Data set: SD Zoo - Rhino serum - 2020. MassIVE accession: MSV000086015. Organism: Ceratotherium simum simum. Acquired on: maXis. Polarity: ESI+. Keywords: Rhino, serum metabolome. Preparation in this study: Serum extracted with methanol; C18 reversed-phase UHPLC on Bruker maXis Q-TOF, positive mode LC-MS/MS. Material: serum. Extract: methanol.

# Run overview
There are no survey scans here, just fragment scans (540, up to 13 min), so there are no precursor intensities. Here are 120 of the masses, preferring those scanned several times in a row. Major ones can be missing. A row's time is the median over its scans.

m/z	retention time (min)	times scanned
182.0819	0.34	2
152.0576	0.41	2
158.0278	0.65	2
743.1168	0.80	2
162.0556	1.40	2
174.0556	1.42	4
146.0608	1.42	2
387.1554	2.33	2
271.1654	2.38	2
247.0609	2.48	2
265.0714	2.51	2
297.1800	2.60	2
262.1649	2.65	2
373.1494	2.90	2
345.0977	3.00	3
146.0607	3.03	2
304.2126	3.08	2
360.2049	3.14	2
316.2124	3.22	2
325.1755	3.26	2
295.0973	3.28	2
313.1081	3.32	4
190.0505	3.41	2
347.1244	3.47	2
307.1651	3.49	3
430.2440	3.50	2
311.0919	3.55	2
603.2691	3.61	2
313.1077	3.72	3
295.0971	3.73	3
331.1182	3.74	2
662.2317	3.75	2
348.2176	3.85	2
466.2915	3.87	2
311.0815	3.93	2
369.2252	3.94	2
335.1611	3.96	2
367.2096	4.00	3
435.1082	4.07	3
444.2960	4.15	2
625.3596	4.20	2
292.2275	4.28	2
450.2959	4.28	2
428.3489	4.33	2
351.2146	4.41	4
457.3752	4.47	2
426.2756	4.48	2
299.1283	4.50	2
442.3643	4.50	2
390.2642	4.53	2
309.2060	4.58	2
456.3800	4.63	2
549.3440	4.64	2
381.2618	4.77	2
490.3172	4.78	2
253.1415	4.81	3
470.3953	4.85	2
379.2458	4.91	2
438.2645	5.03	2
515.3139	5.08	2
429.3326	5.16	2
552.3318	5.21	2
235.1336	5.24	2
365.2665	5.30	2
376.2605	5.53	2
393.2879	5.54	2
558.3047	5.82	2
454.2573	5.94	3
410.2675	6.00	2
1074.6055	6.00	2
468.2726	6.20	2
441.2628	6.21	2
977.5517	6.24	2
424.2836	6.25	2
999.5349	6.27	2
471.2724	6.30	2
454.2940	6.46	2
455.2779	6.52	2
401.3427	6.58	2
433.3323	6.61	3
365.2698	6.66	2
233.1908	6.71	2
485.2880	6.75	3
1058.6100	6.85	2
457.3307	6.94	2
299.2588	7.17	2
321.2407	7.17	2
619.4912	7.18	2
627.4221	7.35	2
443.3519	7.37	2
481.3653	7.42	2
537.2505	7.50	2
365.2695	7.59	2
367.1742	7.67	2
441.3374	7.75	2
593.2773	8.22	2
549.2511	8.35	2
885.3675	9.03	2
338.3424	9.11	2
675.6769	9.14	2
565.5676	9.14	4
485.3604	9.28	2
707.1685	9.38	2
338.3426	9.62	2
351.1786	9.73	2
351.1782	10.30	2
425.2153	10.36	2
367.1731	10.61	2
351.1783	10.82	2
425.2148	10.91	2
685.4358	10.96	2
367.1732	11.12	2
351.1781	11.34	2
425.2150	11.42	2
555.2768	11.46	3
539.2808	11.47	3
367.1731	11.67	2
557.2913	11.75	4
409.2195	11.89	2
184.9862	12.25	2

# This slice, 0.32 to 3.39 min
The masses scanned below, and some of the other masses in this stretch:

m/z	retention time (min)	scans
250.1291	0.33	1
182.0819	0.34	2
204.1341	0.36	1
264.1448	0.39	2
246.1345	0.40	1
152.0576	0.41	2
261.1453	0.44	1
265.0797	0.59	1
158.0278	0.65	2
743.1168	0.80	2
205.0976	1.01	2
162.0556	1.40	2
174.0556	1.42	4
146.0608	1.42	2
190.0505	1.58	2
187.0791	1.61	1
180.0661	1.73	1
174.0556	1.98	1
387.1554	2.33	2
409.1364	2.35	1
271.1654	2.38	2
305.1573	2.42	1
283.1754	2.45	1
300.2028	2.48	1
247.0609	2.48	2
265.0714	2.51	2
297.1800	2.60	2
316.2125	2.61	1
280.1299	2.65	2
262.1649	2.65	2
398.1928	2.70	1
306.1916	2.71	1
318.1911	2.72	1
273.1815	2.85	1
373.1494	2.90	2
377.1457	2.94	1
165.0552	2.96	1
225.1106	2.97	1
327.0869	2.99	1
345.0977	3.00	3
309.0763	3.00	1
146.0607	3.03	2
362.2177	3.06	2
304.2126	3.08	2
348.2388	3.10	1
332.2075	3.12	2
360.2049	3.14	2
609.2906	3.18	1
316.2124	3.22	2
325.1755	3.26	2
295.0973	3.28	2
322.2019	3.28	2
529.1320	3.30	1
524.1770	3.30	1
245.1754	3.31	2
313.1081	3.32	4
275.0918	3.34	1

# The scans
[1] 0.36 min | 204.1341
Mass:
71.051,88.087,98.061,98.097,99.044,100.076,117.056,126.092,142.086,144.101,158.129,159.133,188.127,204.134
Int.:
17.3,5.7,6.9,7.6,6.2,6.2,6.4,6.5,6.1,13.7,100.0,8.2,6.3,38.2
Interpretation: Ion formula probably C8H18N3O3+. Confidence 0.63.
Peak formulas, by exact mass: m/z 88.087 C3H10N3+; m/z 98.061 C5H8NO+; m/z 98.097 C6H12N+; m/z 99.044 C5H7O2+; m/z 100.076 C5H10NO+; m/z 117.056 C5H9O3+ (loss of C3H9N3); m/z 126.092 C7H12NO+ (loss of CH6N2O2); m/z 142.086 C7H12NO2+ (loss of CH6N2O); m/z 158.129 C7H16N3O+ (loss of CH2O2); m/z 204.134 C8H18N3O3+ (precursor)

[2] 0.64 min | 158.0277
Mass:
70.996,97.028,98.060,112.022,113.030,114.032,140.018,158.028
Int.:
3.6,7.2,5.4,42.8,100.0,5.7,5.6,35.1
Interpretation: Likely Cc1ncsc1CC(=O)O (C6H7NO2S, [M+H]+). Confidence 0.74.
Possible structures for C6H7NO2S [M+H]+ (probability): 0.74 Cc1ncsc1CC(=O)O; 0.26 something else
Peak formulas, by exact mass: m/z 97.028 C5H5O2+ (loss of CH3NS); m/z 98.060 C5H8NO+ (loss of COS); m/z 112.022 C5H6NS+ (loss of CH2O2); m/z 140.018 C6H6NOS+ (loss of H2O); m/z 158.028 C6H8NO2S+ (precursor)

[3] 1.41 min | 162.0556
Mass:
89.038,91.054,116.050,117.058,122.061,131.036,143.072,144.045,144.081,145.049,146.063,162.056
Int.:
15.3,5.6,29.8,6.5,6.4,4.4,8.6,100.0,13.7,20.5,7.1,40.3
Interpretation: C9H8NO2+; most likely C9H7NO2 as [M+H]+. No structure assigned. Confidence 0.98.
Possible structures for C9H7NO2 [M+H]+ (probability): 0.14 2,4-Quinolinediol, Oc1cc(O)c2ccccc2n1; 0.06 2,8-Quinolinediol, O=c1ccc2cccc(O)c2[nH]1; 0.04 quinoline-2,6-diol, Oc1ccc2nc(O)ccc2c1; 0.04 7-hydroxy-1H-quinolin-2-one, O=c1ccc2ccc(O)cc2[nH]1; 0.72 something else
Peak formulas, by exact mass: m/z 89.038 C7H5+ (loss of C2H3NO2); m/z 91.054 C7H7+ (loss of C2HNO2); m/z 116.050 C8H6N+ (loss of CH2O2); m/z 144.045 C9H6NO+ (loss of H2O); m/z 162.056 C9H8NO2+ (precursor)

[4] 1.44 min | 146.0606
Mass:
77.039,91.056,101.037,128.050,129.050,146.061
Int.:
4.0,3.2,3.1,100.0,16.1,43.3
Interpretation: The ion is C9H8NO+. Confidence 1.00. Likely class: Isoquinolines and derivatives. Possibly formed in the source.
Peak formulas, by exact mass: m/z 128.050 C9H6N+ (loss of H2O); m/z 146.061 C9H8NO+ (precursor)

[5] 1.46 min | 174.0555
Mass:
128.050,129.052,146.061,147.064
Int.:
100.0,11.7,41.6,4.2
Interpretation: The ion is C10H8NO2+. Confidence 1.00. Likely class: Indoles and derivatives.
Peak formulas, by exact mass: m/z 128.050 C9H6N+ (loss of CH2O2); m/z 146.061 C9H8NO+ (loss of CO)

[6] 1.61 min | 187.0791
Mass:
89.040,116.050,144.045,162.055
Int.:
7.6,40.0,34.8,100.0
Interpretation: No confident match or formula.

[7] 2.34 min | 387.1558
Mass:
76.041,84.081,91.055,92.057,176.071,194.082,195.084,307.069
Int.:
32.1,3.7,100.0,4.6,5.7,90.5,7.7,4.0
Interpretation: The ion is C20H23N2O6+. Confidence 0.98. Likely class: Carboxylic acids and derivatives.
Peak formulas, by exact mass: m/z 91.055 C7H7+; m/z 176.071 C10H10NO2+; m/z 194.082 C10H12NO3+

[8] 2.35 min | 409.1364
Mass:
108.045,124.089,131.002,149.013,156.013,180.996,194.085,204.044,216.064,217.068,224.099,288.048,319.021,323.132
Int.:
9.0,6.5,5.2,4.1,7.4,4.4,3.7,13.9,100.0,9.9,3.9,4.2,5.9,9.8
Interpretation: The ion is C20H22N2NaO6+. Another ion of the same compound would help confirm this. Confidence 0.95.
Peak formulas, by exact mass: m/z 108.045 C6H6NO+; m/z 216.064 C10H11NNaO3+; m/z 288.048 C12H11NNaO6+

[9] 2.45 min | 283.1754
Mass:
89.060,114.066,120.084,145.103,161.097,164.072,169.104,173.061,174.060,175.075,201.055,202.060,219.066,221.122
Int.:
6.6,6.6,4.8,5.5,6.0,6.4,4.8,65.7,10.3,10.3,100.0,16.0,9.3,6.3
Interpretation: Fragments with one fitting formula: 114.066 C4H8N3O+, 89.060 C4H9O2+.

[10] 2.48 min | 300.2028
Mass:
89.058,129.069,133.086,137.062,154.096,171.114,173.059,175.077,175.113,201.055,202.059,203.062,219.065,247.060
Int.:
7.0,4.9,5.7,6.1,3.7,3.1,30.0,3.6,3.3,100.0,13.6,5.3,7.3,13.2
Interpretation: Ion formula probably C12H30NO7+. This spectrum alone may not be enough to confirm it. Some main peaks are unassigned, so the spectrum may be mixed.

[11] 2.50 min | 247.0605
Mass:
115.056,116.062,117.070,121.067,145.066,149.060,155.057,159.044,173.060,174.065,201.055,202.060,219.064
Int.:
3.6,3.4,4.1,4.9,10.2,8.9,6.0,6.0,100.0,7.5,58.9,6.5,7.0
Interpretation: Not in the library, but it fragments like Anhydrobrazilic Acid (COc1ccc2c(=O)c(CC(=O)O)coc2c1) offset by +12.0000 = +C. Ion C13H11O5+, neutral C13H10O5. The link is tentative.
Peak formulas, by exact mass: m/z 117.070 C9H9+; m/z 145.066 C10H9O+; m/z 159.044 C10H7O2+ (loss of C3H4O3); m/z 173.060 C11H9O2+ (loss of C2H2O3); m/z 201.055 C12H9O3+ (loss of CH2O2)

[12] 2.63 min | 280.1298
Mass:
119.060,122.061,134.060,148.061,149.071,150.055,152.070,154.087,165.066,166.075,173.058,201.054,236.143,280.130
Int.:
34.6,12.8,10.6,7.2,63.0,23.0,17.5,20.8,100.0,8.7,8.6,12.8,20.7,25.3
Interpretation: The ion is C13H18N3O4+. Confidence 0.93.
Possible structures for C13H17N3O4 [M+H]+ (probability): 0.12 Cc1ncc(CO)c(C=NN2CCCC2C(=O)O)c1O (in silico); 0.88 something else
Peak formulas, by exact mass: m/z 119.060 C7H7N2+; m/z 122.061 C7H8NO+; m/z 134.060 C8H8NO+; m/z 148.061 C5H10NO4+; m/z 149.071 C8H9N2O+; m/z 150.055 C8H8NO2+; m/z 152.070 C8H10NO2+; m/z 154.087 C8H12NO2+; m/z 165.066 C8H9N2O2+; m/z 280.130 C13H18N3O4+ (precursor)

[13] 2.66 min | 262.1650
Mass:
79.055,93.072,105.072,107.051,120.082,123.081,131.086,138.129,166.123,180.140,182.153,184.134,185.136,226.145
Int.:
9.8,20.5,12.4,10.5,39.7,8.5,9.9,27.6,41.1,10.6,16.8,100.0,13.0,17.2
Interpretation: C12H24NO5+; most likely C12H23NO5 as [M+H]+. No structure assigned. Confidence 0.96.
Peak formulas, by exact mass: m/z 79.055 C6H7+; m/z 105.072 C8H9+; m/z 120.082 C8H10N+; m/z 123.081 C8H11O+; m/z 131.086 C10H11+; m/z 138.129 C9H16N+; m/z 166.123 C10H16NO+; m/z 180.140 C11H18NO+; m/z 184.134 C10H18NO2+ (loss of C2H6O3); m/z 226.145 C12H20NO3+ (loss of 2 H2O)

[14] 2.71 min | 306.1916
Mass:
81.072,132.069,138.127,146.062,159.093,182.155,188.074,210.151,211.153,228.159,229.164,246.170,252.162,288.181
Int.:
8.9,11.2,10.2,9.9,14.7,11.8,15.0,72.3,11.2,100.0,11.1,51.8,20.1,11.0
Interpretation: C14H28NO6+; most likely C14H27NO6 as [M+H]+. No structure assigned. Confidence 0.94.
Peak formulas, by exact mass: m/z 146.062 C9H8NO+; m/z 182.155 C11H20NO+; m/z 210.151 C12H20NO2+; m/z 228.159 C12H22NO3+ (loss of C2H6O3); m/z 246.170 C12H24NO4+ (loss of C2H4O2); m/z 252.162 C14H22NO3+ (loss of 3 H2O); m/z 288.181 C14H26NO5+ (loss of H2O)

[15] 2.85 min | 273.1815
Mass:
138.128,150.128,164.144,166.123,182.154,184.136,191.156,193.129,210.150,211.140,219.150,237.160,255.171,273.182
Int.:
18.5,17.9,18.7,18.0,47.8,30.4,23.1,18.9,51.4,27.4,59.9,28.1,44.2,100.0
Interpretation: Ion formula probably C13H25N2O4+. Confidence 0.74.
Peak formulas, by exact mass: m/z 138.128 C9H16N+; m/z 150.128 C10H16N+; m/z 164.144 C11H18N+; m/z 166.123 C10H16NO+; m/z 182.154 C11H20NO+ (loss of C2H5NO3); m/z 191.156 C12H19N2+; m/z 210.150 C12H20NO2+ (loss of CH5NO2); m/z 219.150 C13H19N2O+ (loss of 3 H2O); m/z 237.160 C13H21N2O2+ (loss of 2 H2O); m/z 255.171 C13H23N2O3+ (loss of H2O); m/z 273.182 C13H25N2O4+ (precursor)

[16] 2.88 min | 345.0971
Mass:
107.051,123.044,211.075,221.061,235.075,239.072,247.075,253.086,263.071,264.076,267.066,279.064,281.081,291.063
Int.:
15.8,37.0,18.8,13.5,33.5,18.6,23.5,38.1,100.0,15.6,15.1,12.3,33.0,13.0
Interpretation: C18H17O7+; most likely C18H16O7 as [M+H]+. No structure assigned. Confidence 0.82.
Peak formulas, by exact mass: m/z 123.044 C7H7O2+; m/z 221.061 C15H9O2+; m/z 239.072 C15H11O3+; m/z 247.075 C17H11O2+; m/z 253.086 C16H13O3+ (loss of C2H4O4); m/z 263.071 C17H11O3+; m/z 267.066 C16H11O4+ (loss of C2H6O3); m/z 281.081 C17H13O4+ (loss of CH2O2 + H2O)

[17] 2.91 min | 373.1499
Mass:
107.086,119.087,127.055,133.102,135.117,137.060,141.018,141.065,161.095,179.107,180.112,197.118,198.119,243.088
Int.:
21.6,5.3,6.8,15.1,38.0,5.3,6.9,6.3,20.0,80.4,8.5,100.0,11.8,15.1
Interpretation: C17H25O9+; most likely C17H24O9 as [M+H]+. No structure assigned. Confidence 0.94.
Possible structures for C17H24O9 [M+H]+ (probability): 0.18 CC1(C)CC(OC2OC(C(=O)O)C(O)C(O)C2O)CC2(C)OC(=O)C=C12 (in silico); 0.82 something else
Peak formulas, by exact mass: m/z 107.086 C8H11+; m/z 119.087 C9H11+; m/z 127.055 C10H7+; m/z 133.102 C10H13+; m/z 135.117 C10H15+; m/z 137.060 C8H9O2+; m/z 141.018 C6H5O4+; m/z 179.107 C11H15O2+; m/z 197.118 C11H17O3+; m/z 243.088 C11H15O6+

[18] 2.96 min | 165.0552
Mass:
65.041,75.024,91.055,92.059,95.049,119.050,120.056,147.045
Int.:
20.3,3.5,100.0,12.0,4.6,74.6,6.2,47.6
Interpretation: The ion is C9H9O3+. Confidence 1.00. Likely class: Cinnamic acids and derivatives.
Peak formulas, by exact mass: m/z 91.055 C7H7+ (loss of C2H2O3); m/z 95.049 C6H7O+ (loss of C3H2O2); m/z 119.050 C8H7O+ (loss of CH2O2); m/z 147.045 C9H7O2+ (loss of H2O)

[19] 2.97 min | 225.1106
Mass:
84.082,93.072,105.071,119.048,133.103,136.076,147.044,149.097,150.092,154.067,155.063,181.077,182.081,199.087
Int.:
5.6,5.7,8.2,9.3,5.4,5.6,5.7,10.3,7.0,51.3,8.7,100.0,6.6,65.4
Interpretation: Ion formula probably C10H18NaO4+. This spectrum alone may not be enough to confirm it. Some main peaks are unassigned, so the spectrum may be mixed.

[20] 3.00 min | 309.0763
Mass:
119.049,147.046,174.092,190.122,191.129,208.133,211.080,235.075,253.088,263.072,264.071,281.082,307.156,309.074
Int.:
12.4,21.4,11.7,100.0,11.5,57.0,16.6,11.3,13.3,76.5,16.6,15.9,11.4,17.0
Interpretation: Appears at about the same time as scan 16, and together they fit one molecule, C18H16O7, as [M+H]+ there and [M+H-2H2O]+ here. The ion is then C18H13O5+.

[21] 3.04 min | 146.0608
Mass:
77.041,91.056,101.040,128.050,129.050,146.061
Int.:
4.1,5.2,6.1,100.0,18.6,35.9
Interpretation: The ion is C9H8NO+. Confidence 1.00. Likely class: Isoquinolines and derivatives.
Peak formulas, by exact mass: m/z 101.040 C8H5+ (loss of CH3NO); m/z 128.050 C9H6N+ (loss of H2O); m/z 146.061 C9H8NO+ (precursor)

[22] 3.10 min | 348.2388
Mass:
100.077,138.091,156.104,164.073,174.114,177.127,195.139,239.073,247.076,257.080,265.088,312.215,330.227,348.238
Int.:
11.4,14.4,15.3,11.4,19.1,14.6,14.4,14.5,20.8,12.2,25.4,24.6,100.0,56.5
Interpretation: Ion formula probably C17H34NO6+. Confidence 0.64.
Peak formulas, by exact mass: m/z 100.077 C5H10NO+; m/z 138.091 C8H12NO+; m/z 174.114 C8H16NO3+; m/z 177.127 C12H17O+; m/z 330.227 C17H32NO5+ (loss of H2O); m/z 348.238 C17H34NO6+ (precursor)

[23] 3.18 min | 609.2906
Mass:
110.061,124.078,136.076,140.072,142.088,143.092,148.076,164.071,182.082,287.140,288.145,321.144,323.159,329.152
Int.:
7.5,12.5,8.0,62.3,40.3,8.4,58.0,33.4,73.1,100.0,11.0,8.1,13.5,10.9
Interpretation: Fragments with one fitting formula: 142.088 C7H12NO2+, 140.072 C7H10NO2+, 110.061 C6H8NO+.

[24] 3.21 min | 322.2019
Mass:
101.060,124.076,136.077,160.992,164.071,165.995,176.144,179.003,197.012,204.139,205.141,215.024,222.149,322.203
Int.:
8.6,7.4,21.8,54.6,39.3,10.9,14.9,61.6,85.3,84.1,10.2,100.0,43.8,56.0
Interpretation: The ion is C18H28NO4+. A better scan would help confirm this. Some main peaks are unassigned, so the spectrum may be mixed.

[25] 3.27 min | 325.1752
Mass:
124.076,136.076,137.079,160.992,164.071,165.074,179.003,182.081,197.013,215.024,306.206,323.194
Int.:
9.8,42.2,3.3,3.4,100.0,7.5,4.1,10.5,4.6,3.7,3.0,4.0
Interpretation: Ion formula probably C16H25N2O5+. This spectrum alone may not be enough to confirm it. Confidence 0.70.
Peak formulas, by exact mass: m/z 124.076 C7H10NO+; m/z 136.076 C8H10NO+; m/z 164.071 C9H10NO2+; m/z 182.081 C9H12NO3+

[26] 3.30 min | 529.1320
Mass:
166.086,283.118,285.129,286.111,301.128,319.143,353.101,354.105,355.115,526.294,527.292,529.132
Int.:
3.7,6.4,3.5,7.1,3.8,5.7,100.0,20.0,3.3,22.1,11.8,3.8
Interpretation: C24H26NaO12+; most likely C24H26O12 as [M+Na]+. No structure assigned. Confidence 0.86.
Peak formulas, by exact mass: m/z 353.101 C18H18NaO6+; m/z 529.132 C24H26NaO12+ (precursor)

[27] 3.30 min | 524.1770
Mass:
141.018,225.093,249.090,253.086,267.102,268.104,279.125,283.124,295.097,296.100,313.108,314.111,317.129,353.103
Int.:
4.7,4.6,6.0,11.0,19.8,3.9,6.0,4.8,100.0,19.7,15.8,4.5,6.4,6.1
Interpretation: Appears at about the same time as scan 26, and the two masses fit one molecule, C24H26O12, as [M+Na]+ there and [M+NH4]+ here. So this ion is probably C24H30NO12+.
Peak formulas, by exact mass: m/z 225.093 C15H13O2+; m/z 253.086 C16H13O3+; m/z 267.102 C17H15O3+; m/z 279.125 C15H19O5+; m/z 295.097 C18H15O4+; m/z 313.108 C18H17O5+

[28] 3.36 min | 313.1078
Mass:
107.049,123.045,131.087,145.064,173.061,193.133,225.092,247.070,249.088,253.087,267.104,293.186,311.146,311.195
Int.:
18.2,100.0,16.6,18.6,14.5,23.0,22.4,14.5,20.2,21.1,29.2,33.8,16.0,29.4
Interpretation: C18H17O5+; most likely C18H16O5 as [M+H]+. No structure assigned. Confidence 0.81.
Peak formulas, by exact mass: m/z 107.049 C7H7O+; m/z 123.045 C7H7O2+; m/z 131.087 C10H11+; m/z 145.064 C10H9O+; m/z 173.061 C11H9O2+; m/z 225.092 C15H13O2+ (loss of C3H4O3); m/z 253.087 C16H13O3+ (loss of C2H4O2); m/z 267.104 C17H15O3+ (loss of CH2O2)

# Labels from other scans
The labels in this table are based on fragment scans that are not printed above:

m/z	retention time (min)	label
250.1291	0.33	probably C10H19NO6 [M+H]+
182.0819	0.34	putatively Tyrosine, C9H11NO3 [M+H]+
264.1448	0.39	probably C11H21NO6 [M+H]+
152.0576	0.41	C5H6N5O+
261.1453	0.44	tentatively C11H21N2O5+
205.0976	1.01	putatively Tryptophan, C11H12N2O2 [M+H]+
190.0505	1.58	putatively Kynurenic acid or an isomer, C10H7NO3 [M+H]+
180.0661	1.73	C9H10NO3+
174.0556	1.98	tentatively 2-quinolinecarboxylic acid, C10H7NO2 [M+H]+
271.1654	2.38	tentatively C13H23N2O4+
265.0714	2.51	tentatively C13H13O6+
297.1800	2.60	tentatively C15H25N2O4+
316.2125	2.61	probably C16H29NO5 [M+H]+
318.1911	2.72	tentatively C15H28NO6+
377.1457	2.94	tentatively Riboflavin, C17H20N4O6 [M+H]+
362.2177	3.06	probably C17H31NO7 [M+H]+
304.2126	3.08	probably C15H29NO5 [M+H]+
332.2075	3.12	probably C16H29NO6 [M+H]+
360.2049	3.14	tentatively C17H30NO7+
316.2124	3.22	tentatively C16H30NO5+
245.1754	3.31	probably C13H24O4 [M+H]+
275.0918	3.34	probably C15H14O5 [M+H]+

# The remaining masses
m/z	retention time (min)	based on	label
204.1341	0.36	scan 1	tentatively C8H18N3O3+
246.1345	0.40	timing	probably [M+H-H2O]+ of the molecule that gives 264.1448 (C11H21NO6)
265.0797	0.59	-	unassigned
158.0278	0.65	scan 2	likely Cc1ncsc1CC(=O)O, C6H7NO2S [M+H]+
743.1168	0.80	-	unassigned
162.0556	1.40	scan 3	probably C9H7NO2 [M+H]+
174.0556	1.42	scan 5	C10H8NO2+
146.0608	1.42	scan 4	C9H8NO+
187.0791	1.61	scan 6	unassigned
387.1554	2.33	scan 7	C20H23N2O6+
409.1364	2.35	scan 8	probably C20H22N2NaO6+
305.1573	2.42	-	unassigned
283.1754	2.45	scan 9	unassigned
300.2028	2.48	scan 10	tentatively C12H30NO7+ (the spectrum may be mixed)
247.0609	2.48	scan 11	C13H11O5+
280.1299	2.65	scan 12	C13H18N3O4+
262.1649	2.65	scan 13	probably C12H23NO5 [M+H]+
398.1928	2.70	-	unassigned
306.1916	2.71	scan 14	probably C14H27NO6 [M+H]+
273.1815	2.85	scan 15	tentatively C13H25N2O4+
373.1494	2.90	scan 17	probably C17H24O9 [M+H]+
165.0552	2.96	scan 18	C9H9O3+
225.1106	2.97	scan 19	tentatively C10H18NaO4+ (the spectrum may be mixed)
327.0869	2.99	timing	probably [M+H-H2O]+ of the molecule that gives 345.0977 (C18H16O7)
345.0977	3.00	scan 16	probably C18H16O7 [M+H]+
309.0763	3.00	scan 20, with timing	probably [M+H-2H2O]+ of the molecule that gives 345.0977 (C18H16O7)
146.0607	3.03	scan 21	C9H8NO+
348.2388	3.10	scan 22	tentatively C17H34NO6+
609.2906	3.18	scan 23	unassigned
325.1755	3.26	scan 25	tentatively C16H25N2O5+
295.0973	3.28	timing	probably [M+H-H2O]+ of the molecule that gives 313.1081 (C18H16O5)
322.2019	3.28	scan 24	probably C18H28NO4+ (the spectrum may be mixed)
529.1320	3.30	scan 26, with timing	probably [M+Na]+ of the molecule that gives 524.1770 (C24H26O12)
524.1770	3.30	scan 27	probably C24H26O12 [M+NH4]+
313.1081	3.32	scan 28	probably C18H16O5 [M+H]+

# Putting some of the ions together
- At 0.39 min, 2 masses probably come from one molecule, C11H21NO6: 264.1448 [M+H]+ and 246.1345 [M+H-H2O]+.
- At 3.00 min, 3 masses probably come from one molecule, C18H16O7: 345.0977 [M+H]+, 327.0869 [M+H-H2O]+ and 309.0763 [M+H-2H2O]+.
- At 3.30 min, 2 masses probably come from one molecule, C24H26O12: 524.1770 [M+NH4]+ and 529.1320 [M+Na]+.
- At 3.32 min, 2 masses probably come from one molecule, C18H16O5: 313.1081 [M+H]+ and 295.0973 [M+H-H2O]+.